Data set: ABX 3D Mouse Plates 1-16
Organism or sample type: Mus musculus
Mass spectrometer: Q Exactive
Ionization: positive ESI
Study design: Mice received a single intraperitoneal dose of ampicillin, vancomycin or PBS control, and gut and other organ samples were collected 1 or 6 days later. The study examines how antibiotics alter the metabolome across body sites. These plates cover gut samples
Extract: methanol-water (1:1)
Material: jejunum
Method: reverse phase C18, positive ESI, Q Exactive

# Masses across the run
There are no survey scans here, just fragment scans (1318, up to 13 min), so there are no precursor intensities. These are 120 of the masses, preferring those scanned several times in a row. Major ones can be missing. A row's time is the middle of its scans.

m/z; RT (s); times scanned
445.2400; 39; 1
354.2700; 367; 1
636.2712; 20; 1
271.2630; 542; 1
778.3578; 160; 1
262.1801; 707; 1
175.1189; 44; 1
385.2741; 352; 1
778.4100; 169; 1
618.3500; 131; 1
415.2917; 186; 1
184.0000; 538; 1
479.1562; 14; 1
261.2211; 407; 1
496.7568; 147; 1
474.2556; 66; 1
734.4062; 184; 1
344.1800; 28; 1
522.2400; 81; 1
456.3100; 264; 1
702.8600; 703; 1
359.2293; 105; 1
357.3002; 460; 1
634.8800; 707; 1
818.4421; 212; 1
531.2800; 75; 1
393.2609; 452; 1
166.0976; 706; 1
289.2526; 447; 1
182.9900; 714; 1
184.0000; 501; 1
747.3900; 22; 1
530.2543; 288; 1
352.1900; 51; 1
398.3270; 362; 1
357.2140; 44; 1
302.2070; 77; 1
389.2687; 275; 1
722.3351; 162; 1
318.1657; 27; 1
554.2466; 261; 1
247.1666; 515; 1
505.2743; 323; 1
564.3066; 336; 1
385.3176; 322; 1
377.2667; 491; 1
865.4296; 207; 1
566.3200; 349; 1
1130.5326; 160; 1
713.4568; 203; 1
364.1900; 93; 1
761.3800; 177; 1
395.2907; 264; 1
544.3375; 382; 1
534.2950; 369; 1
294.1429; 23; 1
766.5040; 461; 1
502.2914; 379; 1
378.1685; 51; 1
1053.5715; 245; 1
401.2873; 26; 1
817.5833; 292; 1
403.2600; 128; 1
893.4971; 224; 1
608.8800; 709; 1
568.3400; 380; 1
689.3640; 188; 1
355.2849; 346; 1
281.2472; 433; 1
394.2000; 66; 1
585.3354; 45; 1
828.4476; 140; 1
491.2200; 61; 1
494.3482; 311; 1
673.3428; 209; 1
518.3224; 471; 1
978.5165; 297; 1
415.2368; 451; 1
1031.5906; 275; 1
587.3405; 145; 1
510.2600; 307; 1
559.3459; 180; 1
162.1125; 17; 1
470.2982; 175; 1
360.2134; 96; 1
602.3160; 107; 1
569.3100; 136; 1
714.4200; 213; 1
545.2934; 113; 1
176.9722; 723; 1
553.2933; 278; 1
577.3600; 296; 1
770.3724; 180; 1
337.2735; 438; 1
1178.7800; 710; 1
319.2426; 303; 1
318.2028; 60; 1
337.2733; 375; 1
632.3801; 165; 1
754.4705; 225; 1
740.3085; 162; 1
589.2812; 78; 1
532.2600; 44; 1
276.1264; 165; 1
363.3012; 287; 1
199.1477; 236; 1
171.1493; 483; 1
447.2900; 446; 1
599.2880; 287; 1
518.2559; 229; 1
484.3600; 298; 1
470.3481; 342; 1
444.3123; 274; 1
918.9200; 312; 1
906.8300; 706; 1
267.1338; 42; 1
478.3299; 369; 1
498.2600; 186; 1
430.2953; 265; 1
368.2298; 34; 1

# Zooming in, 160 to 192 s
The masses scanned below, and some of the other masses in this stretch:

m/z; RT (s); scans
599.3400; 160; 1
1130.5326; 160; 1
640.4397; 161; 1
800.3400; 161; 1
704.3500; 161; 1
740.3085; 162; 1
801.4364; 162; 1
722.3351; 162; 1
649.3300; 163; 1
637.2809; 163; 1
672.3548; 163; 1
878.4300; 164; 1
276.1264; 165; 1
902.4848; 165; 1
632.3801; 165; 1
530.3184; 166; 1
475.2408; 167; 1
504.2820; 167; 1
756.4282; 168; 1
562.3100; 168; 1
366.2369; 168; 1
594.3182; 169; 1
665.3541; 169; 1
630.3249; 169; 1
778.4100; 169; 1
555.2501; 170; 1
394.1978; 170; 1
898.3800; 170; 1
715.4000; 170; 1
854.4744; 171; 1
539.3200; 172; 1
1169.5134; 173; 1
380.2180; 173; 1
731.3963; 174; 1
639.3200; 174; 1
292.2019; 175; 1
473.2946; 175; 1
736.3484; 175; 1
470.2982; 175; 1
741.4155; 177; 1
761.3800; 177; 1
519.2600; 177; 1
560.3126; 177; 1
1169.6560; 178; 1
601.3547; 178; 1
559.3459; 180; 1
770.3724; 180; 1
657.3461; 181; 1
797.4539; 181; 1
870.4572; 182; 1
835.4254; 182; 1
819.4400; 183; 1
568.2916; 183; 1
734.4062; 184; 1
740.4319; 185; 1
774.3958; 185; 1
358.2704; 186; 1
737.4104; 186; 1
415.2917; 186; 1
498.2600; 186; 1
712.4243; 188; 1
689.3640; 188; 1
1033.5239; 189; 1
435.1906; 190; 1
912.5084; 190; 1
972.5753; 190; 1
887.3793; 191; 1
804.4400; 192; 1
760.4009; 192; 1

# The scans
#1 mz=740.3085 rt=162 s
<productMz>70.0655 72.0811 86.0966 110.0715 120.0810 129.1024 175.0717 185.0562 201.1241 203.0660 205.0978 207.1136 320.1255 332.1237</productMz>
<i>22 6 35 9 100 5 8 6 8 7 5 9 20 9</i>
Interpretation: Tentative composition C31H46N7O14+. (p = 0.69).
Assigned peaks:
  332.1237 = C16H18N3O5+
  207.1136 = C11H15N2O2+
  205.0978 = C11H13N2O2+
  203.0660 = C7H11N2O5+
  201.1241 = C9H17N2O3+
  185.0562 = C7H9N2O4+
  175.0717 = C6H11N2O4+
  120.0810 = C8H10N+
  110.0715 = C5H8N3+
  86.0966 = C5H12N+
  72.0811 = C4H10N+
  70.0655 = C4H8N+

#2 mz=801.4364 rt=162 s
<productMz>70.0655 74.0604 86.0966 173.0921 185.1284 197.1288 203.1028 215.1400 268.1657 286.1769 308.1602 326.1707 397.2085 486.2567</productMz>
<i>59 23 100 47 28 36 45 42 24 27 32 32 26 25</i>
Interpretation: By mass alone: 173.0921 C7H13N2O3+, 86.0966 C5H12N+, 74.0604 C3H8NO+, 70.0655 C4H8N+.

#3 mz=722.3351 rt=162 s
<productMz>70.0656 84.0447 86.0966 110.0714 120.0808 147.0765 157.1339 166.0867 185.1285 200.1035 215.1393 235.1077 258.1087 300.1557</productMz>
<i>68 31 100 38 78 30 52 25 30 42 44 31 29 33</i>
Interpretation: C32H48N7O12+; most likely C32H47N7O12 as [M+H]+. No structure assigned. (p = 0.82).
Assigned peaks:
  258.1087 = C10H16N3O5+
  235.1077 = C12H15N2O3+
  215.1393 = C10H19N2O3+
  200.1035 = C8H14N3O3+
  185.1285 = C9H17N2O2+
  166.0867 = C9H12NO2+
  157.1339 = C8H17N2O+
  147.0765 = C5H11N2O3+
  120.0808 = C8H10N+
  110.0714 = C5H8N3+
  86.0966 = C5H12N+
  84.0447 = C4H6NO+
  70.0656 = C4H8N+

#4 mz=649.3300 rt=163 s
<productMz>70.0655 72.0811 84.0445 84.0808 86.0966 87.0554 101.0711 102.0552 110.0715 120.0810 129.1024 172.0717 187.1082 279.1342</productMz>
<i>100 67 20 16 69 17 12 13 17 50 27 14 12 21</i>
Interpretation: C29H45N8O9+; most likely C29H44N8O9 as [M+H]+. No structure assigned. A better scan would help confirm this. (p = 0.78).
Assigned peaks:
  279.1342 = C14H19N2O4+
  187.1082 = C8H15N2O3+
  172.0717 = C6H10N3O3+
  120.0810 = C8H10N+
  110.0715 = C5H8N3+
  102.0552 = C4H8NO2+
  101.0711 = C4H9N2O+
  87.0554 = C3H7N2O+
  86.0966 = C5H12N+
  84.0808 = C5H10N+
  84.0445 = C4H6NO+
  72.0811 = C4H10N+
  70.0655 = C4H8N+

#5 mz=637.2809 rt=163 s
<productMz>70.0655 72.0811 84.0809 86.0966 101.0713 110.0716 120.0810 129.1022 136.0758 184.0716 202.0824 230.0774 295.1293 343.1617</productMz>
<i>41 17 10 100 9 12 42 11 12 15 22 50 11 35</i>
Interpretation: C28H41N6O11+; most likely C28H40N6O11 as [M+H]+. No structure assigned. (p = 0.83).
Assigned peaks:
  230.0774 = C8H12N3O5+
  202.0824 = C7H12N3O4+
  184.0716 = C7H10N3O3+
  136.0758 = C8H10NO+
  120.0810 = C8H10N+
  110.0716 = C5H8N3+
  101.0713 = C4H9N2O+
  86.0966 = C5H12N+
  84.0809 = C5H10N+
  72.0811 = C4H10N+
  70.0655 = C4H8N+
Ranked candidates for C28H40N6O11 [M+H]+:
  15% CCC(C)C(NC(=O)C(CC(=O)O)NC(=O)C(N)CC(N)=O)C(=O)NC(Cc1ccccc1)C(=O)NC(CCC(=O)O)C(=O)O (in silico)
  85% other

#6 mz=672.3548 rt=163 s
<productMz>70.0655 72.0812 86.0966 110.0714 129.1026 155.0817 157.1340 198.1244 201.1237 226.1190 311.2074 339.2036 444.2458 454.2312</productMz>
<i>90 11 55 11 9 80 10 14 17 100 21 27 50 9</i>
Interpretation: Tentative composition C29H50N7O11+. (p = 0.62).
Assigned peaks:
  454.2312 = C20H32N5O7+
  339.2036 = C16H27N4O4+
  226.1190 = C10H16N3O3+
  201.1237 = C9H17N2O3+
  198.1244 = C9H16N3O2+
  157.1340 = C8H17N2O+
  155.0817 = C7H11N2O2+
  110.0714 = C5H8N3+
  86.0966 = C5H12N+
  72.0812 = C4H10N+
  70.0655 = C4H8N+

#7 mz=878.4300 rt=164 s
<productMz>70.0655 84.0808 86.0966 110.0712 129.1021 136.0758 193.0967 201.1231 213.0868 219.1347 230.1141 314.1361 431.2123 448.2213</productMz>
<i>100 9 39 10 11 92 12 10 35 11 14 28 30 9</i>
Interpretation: C39H60N9O14+; most likely C39H59N9O14 as [M+H]+. No structure assigned. (p = 0.73).
Assigned peaks:
  213.0868 = C9H13N2O4+
  201.1231 = C9H17N2O3+
  193.0967 = C10H13N2O2+
  136.0758 = C8H10NO+
  110.0712 = C5H8N3+
  86.0966 = C5H12N+
  84.0808 = C5H10N+
  70.0655 = C4H8N+

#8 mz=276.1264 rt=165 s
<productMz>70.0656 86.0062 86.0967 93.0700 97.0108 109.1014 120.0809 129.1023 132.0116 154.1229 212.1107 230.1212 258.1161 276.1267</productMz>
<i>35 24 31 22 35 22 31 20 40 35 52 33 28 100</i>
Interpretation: [M+H]+ of C12H21NO4S; best candidate, uncertain: 2-(7-carboxyheptyl)-1,3-thiazolidine-4-carboxylic acid, O=C(O)CCCCCCCC1NC(C(=O)O)CS1. (p = 0.66). Likely class: Carboxylic acids and derivatives.
Assigned peaks:
  276.1267 = C12H22NO4S+ (precursor)
  258.1161 = C12H20NO3S+ (loss of H2O)
  230.1212 = C11H20NO2S+ (loss of CH2O2)
  212.1107 = C11H18NOS+ (loss of CH2O2 + H2O)
  154.1229 = C9H16NO+ (loss of C3H6O3S)
  132.0116 = C4H6NO2S+ (loss of C8H16O2)
  120.0809 = C8H10N+
  109.1014 = C8H13+ (loss of C4H9NO4S)
  97.0108 = C5H5S+ (loss of C7H17NO4)
  93.0700 = C7H9+ (loss of C5H13NO4S)
  86.0967 = C5H12N+ (loss of C7H10O4S)
  86.0062 = C3H4NS+ (loss of C9H18O4)
  70.0656 = C4H8N+
Ranked candidates for C12H21NO4S [M+H]+:
  66% 2-(7-carboxyheptyl)-1,3-thiazolidine-4-carboxylic acid, O=C(O)CCCCCCCC1NC(C(=O)O)CS1
  34% other

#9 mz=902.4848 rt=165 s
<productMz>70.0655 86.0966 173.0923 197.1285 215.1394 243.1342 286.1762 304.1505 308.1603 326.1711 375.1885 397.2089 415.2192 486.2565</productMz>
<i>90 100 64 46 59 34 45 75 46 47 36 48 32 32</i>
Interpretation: Tentative composition C39H68N9O15+. (p = 0.66).
Assigned peaks:
  326.1711 = C15H24N3O5+
  308.1603 = C15H22N3O4+
  304.1505 = C12H22N3O6+
  286.1762 = C13H24N3O4+
  243.1342 = C11H19N2O4+
  215.1394 = C10H19N2O3+
  197.1285 = C10H17N2O2+
  173.0923 = C7H13N2O3+
  86.0966 = C5H12N+
  70.0655 = C4H8N+

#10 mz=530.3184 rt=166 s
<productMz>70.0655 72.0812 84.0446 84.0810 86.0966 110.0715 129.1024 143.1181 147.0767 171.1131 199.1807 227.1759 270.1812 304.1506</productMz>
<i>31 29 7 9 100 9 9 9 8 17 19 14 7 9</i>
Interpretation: C24H44N5O8+; most likely C24H43N5O8 as [M+H]+. No structure assigned. A better scan would help confirm this. (p = 0.91).
Assigned peaks:
  304.1506 = C12H22N3O6+
  270.1812 = C13H24N3O3+
  227.1759 = C12H23N2O2+
  199.1807 = C11H23N2O+
  171.1131 = C8H15N2O2+
  147.0767 = C5H11N2O3+
  143.1181 = C7H15N2O+
  110.0715 = C5H8N3+
  86.0966 = C5H12N+
  84.0810 = C5H10N+
  84.0446 = C4H6NO+
  72.0812 = C4H10N+
  70.0655 = C4H8N+

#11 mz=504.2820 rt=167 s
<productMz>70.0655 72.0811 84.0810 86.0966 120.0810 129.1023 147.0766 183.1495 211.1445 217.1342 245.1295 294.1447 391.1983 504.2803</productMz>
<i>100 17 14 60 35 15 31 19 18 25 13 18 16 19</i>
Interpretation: C25H38N5O6+; most likely C25H37N5O6 as [M+H]+. No structure assigned. (p = 0.99). Likely class: Polypeptides.
Assigned peaks:
  504.2803 = C25H38N5O6+ (precursor)
  391.1983 = C19H27N4O5+ (loss of C6H11NO)
  294.1447 = C14H20N3O4+
  245.1295 = C14H17N2O2+
  217.1342 = C13H17N2O+
  211.1445 = C11H19N2O2+
  183.1495 = C10H19N2O+
  147.0766 = C5H11N2O3+
  120.0810 = C8H10N+
  86.0966 = C5H12N+
  84.0810 = C5H10N+
  72.0811 = C4H10N+
  70.0655 = C4H8N+
Ranked candidates for C25H37N5O6 [M+H]+:
  17% CC(C)CC(N)C(=O)N1CCCC1C(=O)NC(Cc1ccccc1)C(=O)NC(CCC(N)=O)C(=O)O (in silico)
  4% CCC(C)C(N)C(=O)N1CCCC1C(=O)NC(Cc1ccccc1)C(=O)NC(CCC(N)=O)C(=O)O (in silico)
  79% other

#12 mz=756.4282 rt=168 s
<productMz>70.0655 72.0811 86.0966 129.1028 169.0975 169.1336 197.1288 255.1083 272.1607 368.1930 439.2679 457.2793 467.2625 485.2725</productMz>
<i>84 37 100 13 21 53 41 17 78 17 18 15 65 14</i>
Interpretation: Formula candidates: C37H62N3O13+ 0.15. By mass alone: 169.1336 C9H17N2O+, 169.0975 C8H13N2O2+, 86.0966 C5H12N+, 72.0811 C4H10N+, 70.0655 C4H8N+.

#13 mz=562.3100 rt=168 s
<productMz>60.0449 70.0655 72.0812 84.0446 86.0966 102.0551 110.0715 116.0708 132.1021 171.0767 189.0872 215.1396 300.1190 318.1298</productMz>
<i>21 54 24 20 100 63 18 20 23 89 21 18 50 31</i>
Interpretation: Tentative composition C24H44N5O10+. (p = 0.67).
Assigned peaks:
  318.1298 = C12H20N3O7+
  300.1190 = C12H18N3O6+
  215.1396 = C10H19N2O3+
  189.0872 = C7H13N2O4+
  171.0767 = C7H11N2O3+
  132.1021 = C6H14NO2+
  116.0708 = C5H10NO2+
  110.0715 = C5H8N3+
  102.0551 = C4H8NO2+
  86.0966 = C5H12N+
  84.0446 = C4H6NO+
  72.0812 = C4H10N+
  70.0655 = C4H8N+
  60.0449 = C2H6NO+

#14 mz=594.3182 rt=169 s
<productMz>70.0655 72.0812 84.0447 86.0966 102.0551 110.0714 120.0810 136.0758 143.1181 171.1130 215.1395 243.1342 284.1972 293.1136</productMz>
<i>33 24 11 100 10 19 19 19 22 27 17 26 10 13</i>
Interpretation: Formula candidates: C33H44N3O7+ 0.11. By mass alone: 171.1130 C8H15N2O2+, 143.1181 C7H15N2O+, 136.0758 C8H10NO+, 120.0810 C8H10N+, 110.0714 C5H8N3+, 102.0551 C4H8NO2+, 86.0966 C5H12N+, 84.0447 C4H6NO+, 72.0812 C4H10N+, 70.0655 C4H8N+.

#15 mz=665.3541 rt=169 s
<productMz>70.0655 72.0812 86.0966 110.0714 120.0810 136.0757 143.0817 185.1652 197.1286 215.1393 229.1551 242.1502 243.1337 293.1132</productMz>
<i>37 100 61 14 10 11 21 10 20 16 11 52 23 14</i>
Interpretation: C31H49N6O10+; most likely C31H48N6O10 as [M+H]+. No structure assigned. (p = 0.79).
Assigned peaks:
  293.1132 = C14H17N2O5+
  243.1337 = C11H19N2O4+
  242.1502 = C11H20N3O3+
  229.1551 = C11H21N2O3+
  215.1393 = C10H19N2O3+
  197.1286 = C10H17N2O2+
  185.1652 = C10H21N2O+
  143.0817 = C6H11N2O2+
  136.0757 = C8H10NO+
  120.0810 = C8H10N+
  110.0714 = C5H8N3+
  86.0966 = C5H12N+
  72.0812 = C4H10N+
  70.0655 = C4H8N+
Ranked candidates for C31H48N6O10 [M+H]+:
  11% CC(C)CC(NC(=O)C(NC(=O)C(C)NC(=O)C(C)N)C(C)C)C(=O)NC(CCC(=O)O)C(=O)NC(Cc1ccc(O)cc1)C(=O)O (in silico)
  89% other

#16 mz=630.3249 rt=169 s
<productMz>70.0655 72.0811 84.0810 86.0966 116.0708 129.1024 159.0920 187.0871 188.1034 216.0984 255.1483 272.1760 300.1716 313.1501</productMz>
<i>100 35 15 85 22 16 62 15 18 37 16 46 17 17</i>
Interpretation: Tentative composition C30H44N7O8+. This spectrum alone may not be enough to confirm it. (p = 0.74).
Assigned peaks:
  313.1501 = C13H21N4O5+
  300.1716 = C17H22N3O2+
  272.1760 = C16H22N3O+
  255.1483 = C14H17N5+•
  216.0984 = C8H14N3O4+
  188.1034 = C7H14N3O3+
  187.0871 = C11H11N2O+
  159.0920 = C10H11N2+
  116.0708 = C5H10NO2+
  86.0966 = C5H12N+
  84.0810 = C5H10N+
  72.0811 = C4H10N+
  70.0655 = C4H8N+
Ranked candidates for C30H43N7O8 [M+H]+:
  13% NCCCCC(NC(=O)C1CCC(=O)N1)C(=O)NC(Cc1ccccc1)C(=O)N1CCCC1C(=O)NC(CCC(N)=O)C(=O)O (in silico)
  87% other

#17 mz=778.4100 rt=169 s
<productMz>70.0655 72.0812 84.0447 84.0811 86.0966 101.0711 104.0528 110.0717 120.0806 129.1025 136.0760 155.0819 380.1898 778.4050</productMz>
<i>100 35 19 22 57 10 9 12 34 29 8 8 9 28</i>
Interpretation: Tentative composition C35H56N9O11+. Another ion of the same compound would help confirm this. (p = 0.71).
Assigned peaks:
  778.4050 = C35H56N9O11+ (precursor)
  380.1898 = C12H26N7O7+
  155.0819 = C7H11N2O2+
  136.0760 = C8H10NO+
  120.0806 = C8H10N+
  110.0717 = C5H8N3+
  101.0711 = C4H9N2O+
  86.0966 = C5H12N+
  84.0811 = C5H10N+
  84.0447 = C4H6NO+
  72.0812 = C4H10N+
  70.0655 = C4H8N+

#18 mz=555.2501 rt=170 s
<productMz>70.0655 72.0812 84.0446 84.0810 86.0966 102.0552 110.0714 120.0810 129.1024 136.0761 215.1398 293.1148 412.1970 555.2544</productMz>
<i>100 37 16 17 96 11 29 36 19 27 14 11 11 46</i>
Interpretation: Formula candidates: C21H39N4O13+ 0.24. By mass alone: 136.0761 C8H10NO+, 120.0810 C8H10N+, 110.0714 C5H8N3+, 102.0552 C4H8NO2+, 86.0966 C5H12N+, 84.0810 C5H10N+, 84.0446 C4H6NO+, 72.0812 C4H10N+, 70.0655 C4H8N+.

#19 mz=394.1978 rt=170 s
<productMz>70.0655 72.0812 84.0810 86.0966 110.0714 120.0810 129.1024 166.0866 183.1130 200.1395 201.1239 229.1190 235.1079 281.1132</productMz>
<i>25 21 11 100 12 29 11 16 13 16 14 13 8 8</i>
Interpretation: C19H28N3O6+; most likely C19H27N3O6 as [M+H]+. No structure assigned. (p = 0.99).
Assigned peaks:
  281.1132 = C13H17N2O5+ (loss of C6H11NO)
  235.1079 = C12H15N2O3+ (loss of C7H13NO3)
  229.1190 = C10H17N2O4+ (loss of C9H11NO2)
  201.1239 = C9H17N2O3+ (loss of C10H11NO3)
  200.1395 = C9H18N3O2+ (loss of C10H10O4)
  183.1130 = C9H15N2O2+
  166.0866 = C9H12NO2+
  120.0810 = C8H10N+
  110.0714 = C5H8N3+
  86.0966 = C5H12N+
  84.0810 = C5H10N+
  72.0812 = C4H10N+
  70.0655 = C4H8N+
Ranked candidates for C19H27N3O6 [M+H]+:
  20% Ile-Asp-Phe, CCC(C)C(N)C(=O)NC(CC(=O)O)C(=O)NC(Cc1ccccc1)C(=O)O
  11% Leu-Asp-Phe, CC(C)CC(N)C(=O)NC(CC(=O)O)C(=O)NC(Cc1ccccc1)C(=O)O
  69% other

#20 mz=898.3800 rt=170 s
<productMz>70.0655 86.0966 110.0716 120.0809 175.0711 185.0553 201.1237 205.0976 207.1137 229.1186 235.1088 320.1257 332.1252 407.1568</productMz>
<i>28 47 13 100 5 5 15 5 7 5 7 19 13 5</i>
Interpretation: By mass alone: 120.0809 C8H10N+, 86.0966 C5H12N+, 70.0655 C4H8N+.

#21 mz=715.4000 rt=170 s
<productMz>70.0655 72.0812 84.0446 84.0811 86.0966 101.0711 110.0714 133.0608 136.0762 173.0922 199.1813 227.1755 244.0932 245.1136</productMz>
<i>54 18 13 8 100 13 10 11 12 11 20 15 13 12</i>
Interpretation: By mass alone: 173.0922 C7H13N2O3+, 136.0762 C8H10NO+, 110.0714 C5H8N3+, 101.0711 C4H9N2O+, 86.0966 C5H12N+, 84.0811 C5H10N+, 84.0446 C4H6NO+, 72.0812 C4H10N+, 70.0655 C4H8N+.

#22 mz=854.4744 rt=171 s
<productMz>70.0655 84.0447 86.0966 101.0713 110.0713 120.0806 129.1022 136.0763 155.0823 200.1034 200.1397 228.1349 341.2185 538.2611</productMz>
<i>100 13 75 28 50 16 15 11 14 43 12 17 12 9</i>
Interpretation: C37H64N11O12+; most likely C37H63N11O12 as [M+H]+. No structure assigned. A better scan would help confirm this. (p = 0.82).
Assigned peaks:
  228.1349 = C10H18N3O3+
  200.1397 = C9H18N3O2+
  200.1034 = C8H14N3O3+
  155.0823 = C7H11N2O2+
  136.0763 = C8H10NO+
  120.0806 = C8H10N+
  110.0713 = C5H8N3+
  101.0713 = C4H9N2O+
  86.0966 = C5H12N+
  84.0447 = C4H6NO+
  70.0655 = C4H8N+

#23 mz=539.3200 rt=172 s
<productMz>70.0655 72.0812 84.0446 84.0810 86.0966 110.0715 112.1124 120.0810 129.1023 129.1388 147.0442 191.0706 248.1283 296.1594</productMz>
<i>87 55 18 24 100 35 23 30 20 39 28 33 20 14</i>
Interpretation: Tentative composition C30H43N4O5+. A better scan would help confirm this. (p = 0.68).
Assigned peaks:
  248.1283 = C14H18NO3+
  191.0706 = C11H11O3+
  147.0442 = C9H7O2+
  129.1388 = C7H17N2+
  120.0810 = C8H10N+
  112.1124 = C7H14N+
  110.0715 = C5H8N3+
  86.0966 = C5H12N+
  84.0810 = C5H10N+
  84.0446 = C4H6NO+
  72.0812 = C4H10N+
  70.0655 = C4H8N+

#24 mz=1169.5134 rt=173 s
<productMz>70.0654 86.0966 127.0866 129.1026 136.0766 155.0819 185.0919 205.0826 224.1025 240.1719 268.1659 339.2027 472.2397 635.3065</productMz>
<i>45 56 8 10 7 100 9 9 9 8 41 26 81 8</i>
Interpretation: Tentative composition C48H78N10NaO22+. Another ion of the same compound would help confirm this. (p = 0.74).
Assigned peaks:
  268.1659 = C13H22N3O3+
  224.1025 = C10H14N3O3+
  185.0919 = C8H13N2O3+
  155.0819 = C7H11N2O2+
  136.0766 = C8H10NO+
  127.0866 = C6H11N2O+
  86.0966 = C5H12N+
  70.0654 = C4H8N+

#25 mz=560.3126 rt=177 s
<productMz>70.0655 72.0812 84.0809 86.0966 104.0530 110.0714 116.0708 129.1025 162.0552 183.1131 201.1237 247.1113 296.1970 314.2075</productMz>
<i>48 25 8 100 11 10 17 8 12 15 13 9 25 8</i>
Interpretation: C25H46N5O7S+; most likely C25H45N5O7S as [M+H]+. No structure assigned. (p = 0.98).
Assigned peaks:
  314.2075 = C15H28N3O4+
  296.1970 = C15H26N3O3+
  201.1237 = C9H17N2O3+
  183.1131 = C9H15N2O2+
  162.0552 = C9H8NO2+
  116.0708 = C5H10NO2+
  110.0714 = C5H8N3+
  104.0530 = C4H10NS+
  86.0966 = C5H12N+
  84.0809 = C5H10N+
  72.0812 = C4H10N+
  70.0655 = C4H8N+

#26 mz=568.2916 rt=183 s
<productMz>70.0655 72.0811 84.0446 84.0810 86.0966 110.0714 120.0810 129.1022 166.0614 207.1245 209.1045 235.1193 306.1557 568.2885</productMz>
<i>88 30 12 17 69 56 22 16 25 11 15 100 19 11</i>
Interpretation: Tentative composition C25H42N7O6S+. (p = 0.67).
Assigned peaks:
  568.2885 = C25H42N7O6S+ (precursor)
  306.1557 = C14H20N5O3+
  235.1193 = C11H15N4O2+
  207.1245 = C10H15N4O+
  166.0614 = C7H8N3O2+
  120.0810 = C8H10N+
  110.0714 = C5H8N3+
  86.0966 = C5H12N+
  84.0810 = C5H10N+
  84.0446 = C4H6NO+
  72.0811 = C4H10N+
  70.0655 = C4H8N+
Ranked candidates for C25H41N7O6S [M+H]+:
  9% CCC(C)C(NC(=O)C(C)NC(=O)C(Cc1cnc[nH]1)NC(=O)C1CCCN1)C(=O)NC(CCSC)C(=O)O (in silico)
  3% CSCCC(NC(=O)C(CC(C)C)NC(=O)C(C)NC(=O)C(Cc1cnc[nH]1)NC(=O)C1CCCN1)C(=O)O (in silico)
  88% other

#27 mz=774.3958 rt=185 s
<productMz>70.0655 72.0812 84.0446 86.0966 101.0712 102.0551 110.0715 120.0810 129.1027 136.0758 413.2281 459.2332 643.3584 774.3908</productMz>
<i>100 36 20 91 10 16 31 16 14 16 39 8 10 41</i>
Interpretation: By mass alone: 136.0758 C8H10NO+, 120.0810 C8H10N+, 110.0715 C5H8N3+, 102.0551 C4H8NO2+, 101.0712 C4H9N2O+, 86.0966 C5H12N+, 84.0446 C4H6NO+, 72.0812 C4H10N+, 70.0655 C4H8N+.

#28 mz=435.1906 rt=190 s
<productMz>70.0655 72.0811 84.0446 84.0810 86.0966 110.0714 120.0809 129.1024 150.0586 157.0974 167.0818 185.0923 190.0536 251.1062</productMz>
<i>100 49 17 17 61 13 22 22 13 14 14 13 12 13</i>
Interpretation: C17H31N4O7S+; most likely C17H30N4O7S as [M+H]+. No structure assigned. (p = 0.99). Likely class: Polypeptides.
Assigned peaks:
  251.1062 = C9H19N2O4S+ (loss of C8H12N2O3)
  190.0536 = C7H12NO3S+
  185.0923 = C8H13N2O3+
  167.0818 = C8H11N2O2+
  157.0974 = C7H13N2O2+
  150.0586 = C5H12NO2S+
  120.0809 = C8H10N+
  110.0714 = C5H8N3+
  86.0966 = C5H12N+
  84.0810 = C5H10N+
  84.0446 = C4H6NO+
  72.0811 = C4H10N+
  70.0655 = C4H8N+
Ranked candidates for C17H30N4O7S [M+H]+:
  19% CSCCC(NC(=O)C(NC(=O)C(CO)NC(=O)C1CCCN1)C(C)O)C(=O)O (in silico)
  81% other

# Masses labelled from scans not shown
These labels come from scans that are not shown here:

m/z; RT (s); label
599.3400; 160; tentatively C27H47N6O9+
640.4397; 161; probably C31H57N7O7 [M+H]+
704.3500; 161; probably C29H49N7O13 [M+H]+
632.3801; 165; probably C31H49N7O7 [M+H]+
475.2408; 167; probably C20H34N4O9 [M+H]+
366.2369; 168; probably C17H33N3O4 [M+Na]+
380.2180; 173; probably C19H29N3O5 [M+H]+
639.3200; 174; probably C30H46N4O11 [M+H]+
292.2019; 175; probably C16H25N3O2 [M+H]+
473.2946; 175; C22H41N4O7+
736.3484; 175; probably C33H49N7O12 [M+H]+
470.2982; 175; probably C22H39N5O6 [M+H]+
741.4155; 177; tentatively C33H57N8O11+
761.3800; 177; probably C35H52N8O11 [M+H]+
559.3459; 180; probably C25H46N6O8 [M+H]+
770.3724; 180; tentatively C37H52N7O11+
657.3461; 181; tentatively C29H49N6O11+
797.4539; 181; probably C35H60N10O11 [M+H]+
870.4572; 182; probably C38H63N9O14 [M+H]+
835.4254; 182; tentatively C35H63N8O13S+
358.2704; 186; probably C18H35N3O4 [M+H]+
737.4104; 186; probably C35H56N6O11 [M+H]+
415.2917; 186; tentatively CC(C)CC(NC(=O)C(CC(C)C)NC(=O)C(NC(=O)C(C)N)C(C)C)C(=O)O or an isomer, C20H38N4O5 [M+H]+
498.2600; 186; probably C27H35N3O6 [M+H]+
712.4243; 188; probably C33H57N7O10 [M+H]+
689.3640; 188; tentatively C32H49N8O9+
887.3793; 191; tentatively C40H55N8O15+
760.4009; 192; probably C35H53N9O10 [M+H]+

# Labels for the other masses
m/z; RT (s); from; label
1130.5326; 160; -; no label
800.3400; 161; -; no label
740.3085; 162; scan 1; tentatively C31H46N7O14+
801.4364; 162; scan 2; no label
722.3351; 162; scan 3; probably C32H47N7O12 [M+H]+
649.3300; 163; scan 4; probably C29H44N8O9 [M+H]+
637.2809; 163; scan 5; probably C28H40N6O11 [M+H]+
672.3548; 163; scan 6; tentatively C29H50N7O11+
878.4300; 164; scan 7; probably C39H59N9O14 [M+H]+
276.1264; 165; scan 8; tentatively 2-(7-carboxyheptyl)-1,3-thiazolidine-4-carboxylic acid, C12H21NO4S [M+H]+
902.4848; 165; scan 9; tentatively C39H68N9O15+
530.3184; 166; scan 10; probably C24H43N5O8 [M+H]+
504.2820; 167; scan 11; probably C25H37N5O6 [M+H]+
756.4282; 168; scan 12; no label
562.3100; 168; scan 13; tentatively C24H44N5O10+
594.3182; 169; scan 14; no label
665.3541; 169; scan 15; probably C31H48N6O10 [M+H]+
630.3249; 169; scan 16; tentatively C30H44N7O8+
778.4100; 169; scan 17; tentatively C35H56N9O11+
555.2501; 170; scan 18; no label
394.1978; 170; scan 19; probably C19H27N3O6 [M+H]+
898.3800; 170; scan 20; no label
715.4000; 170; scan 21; no label
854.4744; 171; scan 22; probably C37H63N11O12 [M+H]+
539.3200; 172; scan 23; tentatively C30H43N4O5+
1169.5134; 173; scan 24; tentatively C48H78N10NaO22+
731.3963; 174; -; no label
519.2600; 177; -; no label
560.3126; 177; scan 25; probably C25H45N5O7S [M+H]+
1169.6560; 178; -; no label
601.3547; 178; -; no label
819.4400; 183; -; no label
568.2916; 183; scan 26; tentatively C25H42N7O6S+
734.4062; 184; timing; probably [M+Na]+ of the molecule that gives 712.4243 (C33H57N7O10)
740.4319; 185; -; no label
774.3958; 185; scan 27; no label
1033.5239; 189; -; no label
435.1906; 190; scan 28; probably C17H30N4O7S [M+H]+
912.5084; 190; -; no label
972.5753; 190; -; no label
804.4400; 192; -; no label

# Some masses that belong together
- At 188 s, 2 masses probably come from one molecule, C33H57N7O10: 712.4243 [M+H]+ and 734.4062 [M+Na]+.